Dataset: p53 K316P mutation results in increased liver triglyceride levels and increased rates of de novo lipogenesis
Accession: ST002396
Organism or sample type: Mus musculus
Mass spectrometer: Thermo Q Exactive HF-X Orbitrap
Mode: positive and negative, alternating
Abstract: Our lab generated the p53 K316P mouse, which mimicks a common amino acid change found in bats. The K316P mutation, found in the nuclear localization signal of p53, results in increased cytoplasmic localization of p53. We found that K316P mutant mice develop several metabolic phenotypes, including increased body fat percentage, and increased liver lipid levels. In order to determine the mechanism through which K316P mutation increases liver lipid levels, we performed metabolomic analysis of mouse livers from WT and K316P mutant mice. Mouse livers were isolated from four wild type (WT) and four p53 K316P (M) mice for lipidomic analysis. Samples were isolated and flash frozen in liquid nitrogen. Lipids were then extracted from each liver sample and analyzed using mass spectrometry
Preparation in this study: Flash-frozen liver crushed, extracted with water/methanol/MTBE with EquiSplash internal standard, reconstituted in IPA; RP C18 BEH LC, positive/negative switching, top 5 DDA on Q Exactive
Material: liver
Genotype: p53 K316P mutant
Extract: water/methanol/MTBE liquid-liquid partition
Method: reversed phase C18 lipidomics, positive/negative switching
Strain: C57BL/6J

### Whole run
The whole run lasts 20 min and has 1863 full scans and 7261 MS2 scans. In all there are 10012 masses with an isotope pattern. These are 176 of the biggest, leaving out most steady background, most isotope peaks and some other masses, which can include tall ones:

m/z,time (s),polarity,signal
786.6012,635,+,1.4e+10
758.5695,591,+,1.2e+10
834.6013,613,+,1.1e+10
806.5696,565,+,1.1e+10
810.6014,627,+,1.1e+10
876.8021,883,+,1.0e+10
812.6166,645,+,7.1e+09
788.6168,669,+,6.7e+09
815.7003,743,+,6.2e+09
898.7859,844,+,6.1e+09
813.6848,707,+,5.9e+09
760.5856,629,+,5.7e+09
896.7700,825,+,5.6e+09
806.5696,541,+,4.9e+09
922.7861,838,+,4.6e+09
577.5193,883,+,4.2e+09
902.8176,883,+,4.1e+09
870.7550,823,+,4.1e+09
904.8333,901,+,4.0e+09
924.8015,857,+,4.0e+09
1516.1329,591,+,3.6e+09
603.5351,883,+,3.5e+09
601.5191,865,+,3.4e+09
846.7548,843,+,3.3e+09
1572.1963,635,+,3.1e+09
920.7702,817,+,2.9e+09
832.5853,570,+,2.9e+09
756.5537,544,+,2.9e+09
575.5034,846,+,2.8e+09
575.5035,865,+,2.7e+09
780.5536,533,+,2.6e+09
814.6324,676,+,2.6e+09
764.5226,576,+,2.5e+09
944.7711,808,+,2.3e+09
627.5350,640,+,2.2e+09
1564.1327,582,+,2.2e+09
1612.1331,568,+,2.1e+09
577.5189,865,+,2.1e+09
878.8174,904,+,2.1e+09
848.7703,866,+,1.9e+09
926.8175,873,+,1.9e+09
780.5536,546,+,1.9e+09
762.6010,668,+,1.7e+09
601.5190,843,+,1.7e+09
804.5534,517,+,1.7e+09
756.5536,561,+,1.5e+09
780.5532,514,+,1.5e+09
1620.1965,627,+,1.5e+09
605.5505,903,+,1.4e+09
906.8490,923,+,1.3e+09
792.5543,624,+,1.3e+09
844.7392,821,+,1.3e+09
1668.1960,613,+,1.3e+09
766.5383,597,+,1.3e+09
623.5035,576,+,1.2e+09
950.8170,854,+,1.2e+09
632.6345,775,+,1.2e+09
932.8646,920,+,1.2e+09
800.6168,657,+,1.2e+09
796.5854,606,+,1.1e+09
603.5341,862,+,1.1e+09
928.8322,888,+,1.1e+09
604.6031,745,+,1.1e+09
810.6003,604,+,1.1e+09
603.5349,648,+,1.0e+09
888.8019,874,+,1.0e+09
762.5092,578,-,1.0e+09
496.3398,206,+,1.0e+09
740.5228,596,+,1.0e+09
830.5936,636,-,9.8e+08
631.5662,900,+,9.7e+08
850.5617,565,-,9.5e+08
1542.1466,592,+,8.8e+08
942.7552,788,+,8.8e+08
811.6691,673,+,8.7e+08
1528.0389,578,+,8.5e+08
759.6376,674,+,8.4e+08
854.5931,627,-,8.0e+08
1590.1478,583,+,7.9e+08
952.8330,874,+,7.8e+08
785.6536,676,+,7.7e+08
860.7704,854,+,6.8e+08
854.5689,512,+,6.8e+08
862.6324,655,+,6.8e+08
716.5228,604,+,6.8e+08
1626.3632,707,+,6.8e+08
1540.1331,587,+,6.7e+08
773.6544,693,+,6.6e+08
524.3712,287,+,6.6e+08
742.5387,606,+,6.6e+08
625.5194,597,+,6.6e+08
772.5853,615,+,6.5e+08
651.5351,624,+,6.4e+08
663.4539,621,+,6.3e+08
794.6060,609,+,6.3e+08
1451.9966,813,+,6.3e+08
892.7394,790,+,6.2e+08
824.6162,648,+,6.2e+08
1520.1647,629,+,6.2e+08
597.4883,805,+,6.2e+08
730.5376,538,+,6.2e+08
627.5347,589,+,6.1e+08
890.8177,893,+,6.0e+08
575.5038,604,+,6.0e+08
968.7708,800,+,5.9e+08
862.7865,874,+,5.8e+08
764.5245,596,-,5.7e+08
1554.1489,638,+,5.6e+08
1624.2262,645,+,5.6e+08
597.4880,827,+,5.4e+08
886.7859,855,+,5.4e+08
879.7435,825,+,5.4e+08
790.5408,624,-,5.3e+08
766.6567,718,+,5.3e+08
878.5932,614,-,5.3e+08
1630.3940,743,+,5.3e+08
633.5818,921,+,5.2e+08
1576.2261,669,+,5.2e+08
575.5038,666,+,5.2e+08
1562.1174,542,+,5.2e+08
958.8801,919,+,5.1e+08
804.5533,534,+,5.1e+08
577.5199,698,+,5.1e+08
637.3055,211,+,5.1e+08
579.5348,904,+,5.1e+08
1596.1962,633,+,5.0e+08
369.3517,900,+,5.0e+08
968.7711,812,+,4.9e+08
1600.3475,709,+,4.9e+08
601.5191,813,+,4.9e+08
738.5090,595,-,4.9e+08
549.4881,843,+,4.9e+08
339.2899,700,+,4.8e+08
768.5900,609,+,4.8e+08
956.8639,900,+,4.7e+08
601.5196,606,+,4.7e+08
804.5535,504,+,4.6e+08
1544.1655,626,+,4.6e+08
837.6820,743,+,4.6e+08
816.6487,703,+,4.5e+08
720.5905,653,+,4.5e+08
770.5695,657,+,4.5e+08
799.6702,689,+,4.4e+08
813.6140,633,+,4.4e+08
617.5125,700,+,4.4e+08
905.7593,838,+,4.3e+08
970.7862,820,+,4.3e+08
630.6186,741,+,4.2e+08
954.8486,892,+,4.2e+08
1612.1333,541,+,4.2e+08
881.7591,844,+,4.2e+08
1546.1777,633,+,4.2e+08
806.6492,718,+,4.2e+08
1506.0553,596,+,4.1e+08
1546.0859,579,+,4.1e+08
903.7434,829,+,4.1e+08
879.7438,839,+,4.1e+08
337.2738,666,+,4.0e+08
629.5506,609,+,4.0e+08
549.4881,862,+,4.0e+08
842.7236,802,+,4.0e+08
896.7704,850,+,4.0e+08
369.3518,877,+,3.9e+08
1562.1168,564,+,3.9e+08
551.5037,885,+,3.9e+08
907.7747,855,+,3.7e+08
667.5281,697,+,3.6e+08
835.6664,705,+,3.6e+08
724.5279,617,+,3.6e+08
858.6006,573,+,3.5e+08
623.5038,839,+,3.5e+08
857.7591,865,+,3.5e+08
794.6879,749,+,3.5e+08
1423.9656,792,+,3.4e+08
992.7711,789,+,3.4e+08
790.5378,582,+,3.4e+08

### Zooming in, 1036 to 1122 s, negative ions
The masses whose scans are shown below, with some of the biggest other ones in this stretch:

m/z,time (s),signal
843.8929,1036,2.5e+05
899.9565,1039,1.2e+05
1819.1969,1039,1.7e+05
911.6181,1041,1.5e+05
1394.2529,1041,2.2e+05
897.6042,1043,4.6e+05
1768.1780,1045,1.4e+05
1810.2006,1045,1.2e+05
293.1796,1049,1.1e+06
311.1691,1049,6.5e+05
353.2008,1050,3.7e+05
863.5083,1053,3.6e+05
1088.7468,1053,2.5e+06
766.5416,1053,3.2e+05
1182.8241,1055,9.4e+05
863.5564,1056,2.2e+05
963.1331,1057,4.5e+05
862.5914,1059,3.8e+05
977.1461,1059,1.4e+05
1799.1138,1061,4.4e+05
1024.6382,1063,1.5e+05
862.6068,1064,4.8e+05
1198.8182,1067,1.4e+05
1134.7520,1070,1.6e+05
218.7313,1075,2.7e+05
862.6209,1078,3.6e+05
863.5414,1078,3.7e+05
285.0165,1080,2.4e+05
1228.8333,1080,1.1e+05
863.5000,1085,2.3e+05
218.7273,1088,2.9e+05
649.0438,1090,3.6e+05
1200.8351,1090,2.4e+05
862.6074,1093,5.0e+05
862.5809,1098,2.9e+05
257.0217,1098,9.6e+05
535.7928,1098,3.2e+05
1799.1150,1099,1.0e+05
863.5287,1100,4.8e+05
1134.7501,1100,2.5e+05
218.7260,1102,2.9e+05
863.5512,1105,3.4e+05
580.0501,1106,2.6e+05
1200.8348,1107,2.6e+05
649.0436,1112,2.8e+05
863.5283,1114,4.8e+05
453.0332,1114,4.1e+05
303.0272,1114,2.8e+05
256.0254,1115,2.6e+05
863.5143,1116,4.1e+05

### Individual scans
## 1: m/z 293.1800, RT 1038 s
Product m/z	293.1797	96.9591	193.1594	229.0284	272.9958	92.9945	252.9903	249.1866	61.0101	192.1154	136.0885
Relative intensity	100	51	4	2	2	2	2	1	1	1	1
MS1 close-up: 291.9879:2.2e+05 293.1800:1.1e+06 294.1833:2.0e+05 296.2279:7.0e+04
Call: Likely formula C14H30O4S ([M-H]-, ion C14H29O4S-).

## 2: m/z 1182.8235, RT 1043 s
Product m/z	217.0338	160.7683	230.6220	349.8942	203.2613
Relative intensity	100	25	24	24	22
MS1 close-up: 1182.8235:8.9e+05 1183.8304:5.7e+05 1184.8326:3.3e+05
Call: Best ion formula, uncertain: C62H108N11O11-. Another ion of the same compound would help confirm this.

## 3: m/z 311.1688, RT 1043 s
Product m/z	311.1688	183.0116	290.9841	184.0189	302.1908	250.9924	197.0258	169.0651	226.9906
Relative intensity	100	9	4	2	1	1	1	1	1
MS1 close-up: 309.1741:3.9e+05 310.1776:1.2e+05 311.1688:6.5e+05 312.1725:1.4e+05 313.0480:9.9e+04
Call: Ion formula C17H27O3S-; adduct and structure open.

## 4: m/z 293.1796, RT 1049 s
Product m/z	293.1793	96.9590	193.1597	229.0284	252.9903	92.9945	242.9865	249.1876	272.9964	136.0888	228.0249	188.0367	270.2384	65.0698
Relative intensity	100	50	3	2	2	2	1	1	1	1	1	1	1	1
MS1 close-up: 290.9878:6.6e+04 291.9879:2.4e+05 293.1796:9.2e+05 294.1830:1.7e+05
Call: Likely formula C14H30O4S ([M-H]-, ion C14H29O4S-).

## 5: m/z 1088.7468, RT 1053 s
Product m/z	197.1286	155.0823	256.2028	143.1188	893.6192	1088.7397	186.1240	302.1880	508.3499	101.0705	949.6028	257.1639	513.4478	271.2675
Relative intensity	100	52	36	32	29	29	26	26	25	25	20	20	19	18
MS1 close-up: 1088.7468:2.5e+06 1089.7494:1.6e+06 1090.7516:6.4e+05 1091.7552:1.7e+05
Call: Best ion formula, uncertain: C55H98N11O11-. A better scan would help confirm this.
Peak formulas, by exact mass: 143.1188: C7H15N2O- | 155.0823: C7H11N2O2- | 197.1286: C8H15N5O-• | 302.1880: C17H24N3O2- | 513.4478: C38H57- | 949.6028: C45H79N11O11-• | 1088.7397: C55H98N11O11- (precursor)
Ranked candidates for C55H99N11O11 [M-H]-: CCC1NC(=O)CN(C)C(=O)C(C(C)C)N(C)C(=O)C(CC(C)C)N(C)C(=O)C(CC(C)C)N(C)C(=O)C(C)NC(=O)C(C)NC(=O)C(CC(C)C)N(C)C(=O)C(C(C)C)NC(=O)C(CC(C)C)N(C)C(=O)CN(C)C1=O (0.18) | something else (0.82)

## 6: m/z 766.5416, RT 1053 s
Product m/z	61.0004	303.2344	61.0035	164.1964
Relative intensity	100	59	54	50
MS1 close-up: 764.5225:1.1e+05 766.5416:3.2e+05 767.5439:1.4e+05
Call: Best ion formula, uncertain: C43H77NO8P-. A better scan would help confirm this. Much of the strong signal is not assigned to this ion.

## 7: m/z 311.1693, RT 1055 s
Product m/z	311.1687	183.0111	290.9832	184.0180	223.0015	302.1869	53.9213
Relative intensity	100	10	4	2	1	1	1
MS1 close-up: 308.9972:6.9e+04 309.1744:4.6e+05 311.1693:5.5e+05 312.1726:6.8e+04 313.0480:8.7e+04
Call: Ion formula C17H27O3S-; adduct and structure open.

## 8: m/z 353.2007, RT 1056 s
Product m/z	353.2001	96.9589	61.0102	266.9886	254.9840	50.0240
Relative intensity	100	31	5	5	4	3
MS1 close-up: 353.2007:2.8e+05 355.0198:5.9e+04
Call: Ion formula C16H33O6S-; adduct and structure open. Another ion of the same compound would help confirm this.

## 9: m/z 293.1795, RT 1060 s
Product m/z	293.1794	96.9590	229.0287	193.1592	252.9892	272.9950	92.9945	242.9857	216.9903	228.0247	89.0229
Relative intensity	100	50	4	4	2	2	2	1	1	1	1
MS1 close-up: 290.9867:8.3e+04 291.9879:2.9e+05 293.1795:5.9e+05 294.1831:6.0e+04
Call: Likely formula C14H30O4S ([M-H]-, ion C14H29O4S-).

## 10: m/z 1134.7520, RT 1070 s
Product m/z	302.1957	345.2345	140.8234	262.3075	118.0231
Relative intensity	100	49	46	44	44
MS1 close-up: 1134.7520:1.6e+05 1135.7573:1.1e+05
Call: Best ion formula, uncertain: C56H100N11O13-. Another ion of the same compound would help confirm this.
Peak formulas, by exact mass: 302.1957: C11H24N7O3-

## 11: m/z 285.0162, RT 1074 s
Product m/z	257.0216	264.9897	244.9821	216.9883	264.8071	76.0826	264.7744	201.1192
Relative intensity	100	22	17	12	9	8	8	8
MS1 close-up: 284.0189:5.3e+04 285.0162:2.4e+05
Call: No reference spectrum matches. Tentative formulas, best first: C14H9N2OS2-, score 0.14. Neutral losses: CO to 257.0216.

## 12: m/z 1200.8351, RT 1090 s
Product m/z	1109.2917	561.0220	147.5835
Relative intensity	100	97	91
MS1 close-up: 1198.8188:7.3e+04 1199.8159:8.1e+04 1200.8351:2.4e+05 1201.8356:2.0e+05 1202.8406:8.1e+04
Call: Best ion formula, uncertain: C62H110N11O12-. A better scan would help confirm this. Much of the strong signal is not assigned to this ion.

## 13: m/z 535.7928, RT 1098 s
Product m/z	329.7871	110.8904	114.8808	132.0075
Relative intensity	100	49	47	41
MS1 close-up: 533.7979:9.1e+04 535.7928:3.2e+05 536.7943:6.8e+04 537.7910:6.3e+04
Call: Likely inorganic or metal-containing ion.

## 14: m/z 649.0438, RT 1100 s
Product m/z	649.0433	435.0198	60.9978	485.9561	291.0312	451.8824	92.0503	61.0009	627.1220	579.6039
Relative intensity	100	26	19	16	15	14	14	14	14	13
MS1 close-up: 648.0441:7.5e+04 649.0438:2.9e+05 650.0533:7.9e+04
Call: Likely inorganic or metal-containing ion. A better scan would help confirm this.

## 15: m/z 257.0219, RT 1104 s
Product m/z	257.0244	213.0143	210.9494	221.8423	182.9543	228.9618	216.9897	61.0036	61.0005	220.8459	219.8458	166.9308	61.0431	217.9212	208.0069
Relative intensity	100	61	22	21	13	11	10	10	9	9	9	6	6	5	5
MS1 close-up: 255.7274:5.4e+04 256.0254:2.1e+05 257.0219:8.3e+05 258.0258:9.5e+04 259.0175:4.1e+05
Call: Probably not a sample metabolite as such: nickel adduct ion, NiC6H16N2O3Cl-.

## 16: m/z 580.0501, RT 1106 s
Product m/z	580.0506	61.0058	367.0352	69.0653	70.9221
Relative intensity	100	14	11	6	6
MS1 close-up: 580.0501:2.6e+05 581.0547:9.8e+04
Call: Likely inorganic or metal-containing ion. A better scan would help confirm this.

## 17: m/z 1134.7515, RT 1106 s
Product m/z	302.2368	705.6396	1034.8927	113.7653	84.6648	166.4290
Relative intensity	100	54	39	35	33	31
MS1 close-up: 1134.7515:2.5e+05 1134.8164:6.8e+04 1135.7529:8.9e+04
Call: Best ion formula, uncertain: C56H100N11O13-. Another ion of the same compound would help confirm this.
Peak formulas, by exact mass: 302.2368: C17H28N5-

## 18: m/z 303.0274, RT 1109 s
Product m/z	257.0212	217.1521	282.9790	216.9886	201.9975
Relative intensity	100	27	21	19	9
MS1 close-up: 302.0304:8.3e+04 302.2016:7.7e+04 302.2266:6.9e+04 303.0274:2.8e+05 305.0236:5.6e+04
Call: Likely inorganic or metal-containing ion. A better scan would help confirm this.

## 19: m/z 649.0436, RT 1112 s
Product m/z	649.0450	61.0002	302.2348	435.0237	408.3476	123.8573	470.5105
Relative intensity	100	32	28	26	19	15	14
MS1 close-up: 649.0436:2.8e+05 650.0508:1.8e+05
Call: Likely inorganic or metal-containing ion. A better scan would help confirm this.

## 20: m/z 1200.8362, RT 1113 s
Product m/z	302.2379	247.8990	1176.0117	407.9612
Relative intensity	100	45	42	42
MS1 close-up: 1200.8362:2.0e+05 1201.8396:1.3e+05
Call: Tentatively CC=CCC(C)C(O)C1C(=O)NC(CC)C(=O)N(C)CC(=O)N(C)C(C(C)CC)C(=O)NC(C(C)C)C(=O)N(C)C(CC(C)C)C(=O)NC(C)C(=O)NC(C)C(=O)N(C)C(CC(C)C)C(=O)N(C)C(CC(C)C)C(=O)N(C)C(C(C)C)C(=O)N1C or a related isomer (C62H111N11O12, [M-H]-). Much of the strong signal is not assigned to this ion.

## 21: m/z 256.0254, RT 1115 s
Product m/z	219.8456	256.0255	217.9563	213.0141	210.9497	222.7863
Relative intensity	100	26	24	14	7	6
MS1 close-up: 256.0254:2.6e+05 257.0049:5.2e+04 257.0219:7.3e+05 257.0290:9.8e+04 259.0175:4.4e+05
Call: Likely inorganic or metal-containing ion.

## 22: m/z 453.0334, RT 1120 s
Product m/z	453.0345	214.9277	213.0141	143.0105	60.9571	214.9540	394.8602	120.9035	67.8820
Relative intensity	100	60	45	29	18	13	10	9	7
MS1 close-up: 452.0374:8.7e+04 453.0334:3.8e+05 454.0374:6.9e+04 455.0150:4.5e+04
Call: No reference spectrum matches. Formula: undetermined.

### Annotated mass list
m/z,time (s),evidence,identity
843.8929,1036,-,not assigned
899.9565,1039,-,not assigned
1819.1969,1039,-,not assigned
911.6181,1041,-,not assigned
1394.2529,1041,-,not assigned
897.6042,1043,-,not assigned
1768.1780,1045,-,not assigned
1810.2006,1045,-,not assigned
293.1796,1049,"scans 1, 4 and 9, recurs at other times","probably C14H30O4S [M-H]- (perhaps background, or a peak's tail)"
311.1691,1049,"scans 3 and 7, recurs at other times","probably C17H27O3S- (perhaps background, or a peak's tail)"
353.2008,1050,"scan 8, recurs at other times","probably C16H33O6S- (perhaps background, or a peak's tail)"
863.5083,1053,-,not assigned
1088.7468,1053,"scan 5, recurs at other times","tentatively C55H98N11O11- (perhaps background, or a peak's tail)"
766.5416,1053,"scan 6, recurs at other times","tentatively C43H77NO8P- (the spectrum may be mixed) (perhaps background, or a peak's tail)"
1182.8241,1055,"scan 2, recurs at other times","tentatively C62H108N11O11- (perhaps background, or a peak's tail)"
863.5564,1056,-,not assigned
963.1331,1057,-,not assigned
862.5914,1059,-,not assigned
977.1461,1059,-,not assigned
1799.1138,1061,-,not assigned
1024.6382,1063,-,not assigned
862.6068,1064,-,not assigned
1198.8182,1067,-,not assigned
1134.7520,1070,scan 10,tentatively C56H100N11O13-
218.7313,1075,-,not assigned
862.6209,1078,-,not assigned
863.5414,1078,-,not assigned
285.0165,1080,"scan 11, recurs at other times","not assigned (perhaps background, or a peak's tail)"
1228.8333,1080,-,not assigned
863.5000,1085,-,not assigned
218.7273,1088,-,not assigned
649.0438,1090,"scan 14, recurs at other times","probably an inorganic or metal-containing ion (perhaps background, or a peak's tail)"
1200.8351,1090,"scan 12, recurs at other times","tentatively C62H110N11O12- (the spectrum may be mixed) (perhaps background, or a peak's tail)"
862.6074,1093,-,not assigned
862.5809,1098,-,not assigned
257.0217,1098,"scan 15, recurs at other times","probably a nickel adduct ion (perhaps background, or a peak's tail)"
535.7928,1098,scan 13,probably an inorganic or metal-containing ion
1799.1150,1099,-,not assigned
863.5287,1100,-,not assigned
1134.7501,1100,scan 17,tentatively C56H100N11O13-
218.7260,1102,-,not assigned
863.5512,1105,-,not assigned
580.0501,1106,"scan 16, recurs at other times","probably an inorganic or metal-containing ion (perhaps background, or a peak's tail)"
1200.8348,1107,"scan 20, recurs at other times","tentatively CC=CCC(C)C(O)C1C(=O)NC(CC)C(=O)N(C)CC(=O)N(C)C(C(C)CC)C(=O)NC(C(C)C)C(=O)N(C)C(CC(C)C)C(=O)NC(C)C(=O)NC(C)C(=O)N(C)C(CC(C)C)C(=O)N(C)C(CC(C)C)C(=O)N(C)C(C(C)C)C(=O)N1C or an isomer, C62H111N11O12 [M-H]- (the spectrum may be mixed) (perhaps background, or a peak's tail)"
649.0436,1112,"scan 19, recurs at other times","probably an inorganic or metal-containing ion (perhaps background, or a peak's tail)"
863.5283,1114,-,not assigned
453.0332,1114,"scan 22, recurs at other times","not assigned (perhaps background, or a peak's tail)"
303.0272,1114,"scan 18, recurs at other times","probably an inorganic or metal-containing ion (perhaps background, or a peak's tail)"
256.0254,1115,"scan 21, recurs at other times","probably an inorganic or metal-containing ion (perhaps background, or a peak's tail)"
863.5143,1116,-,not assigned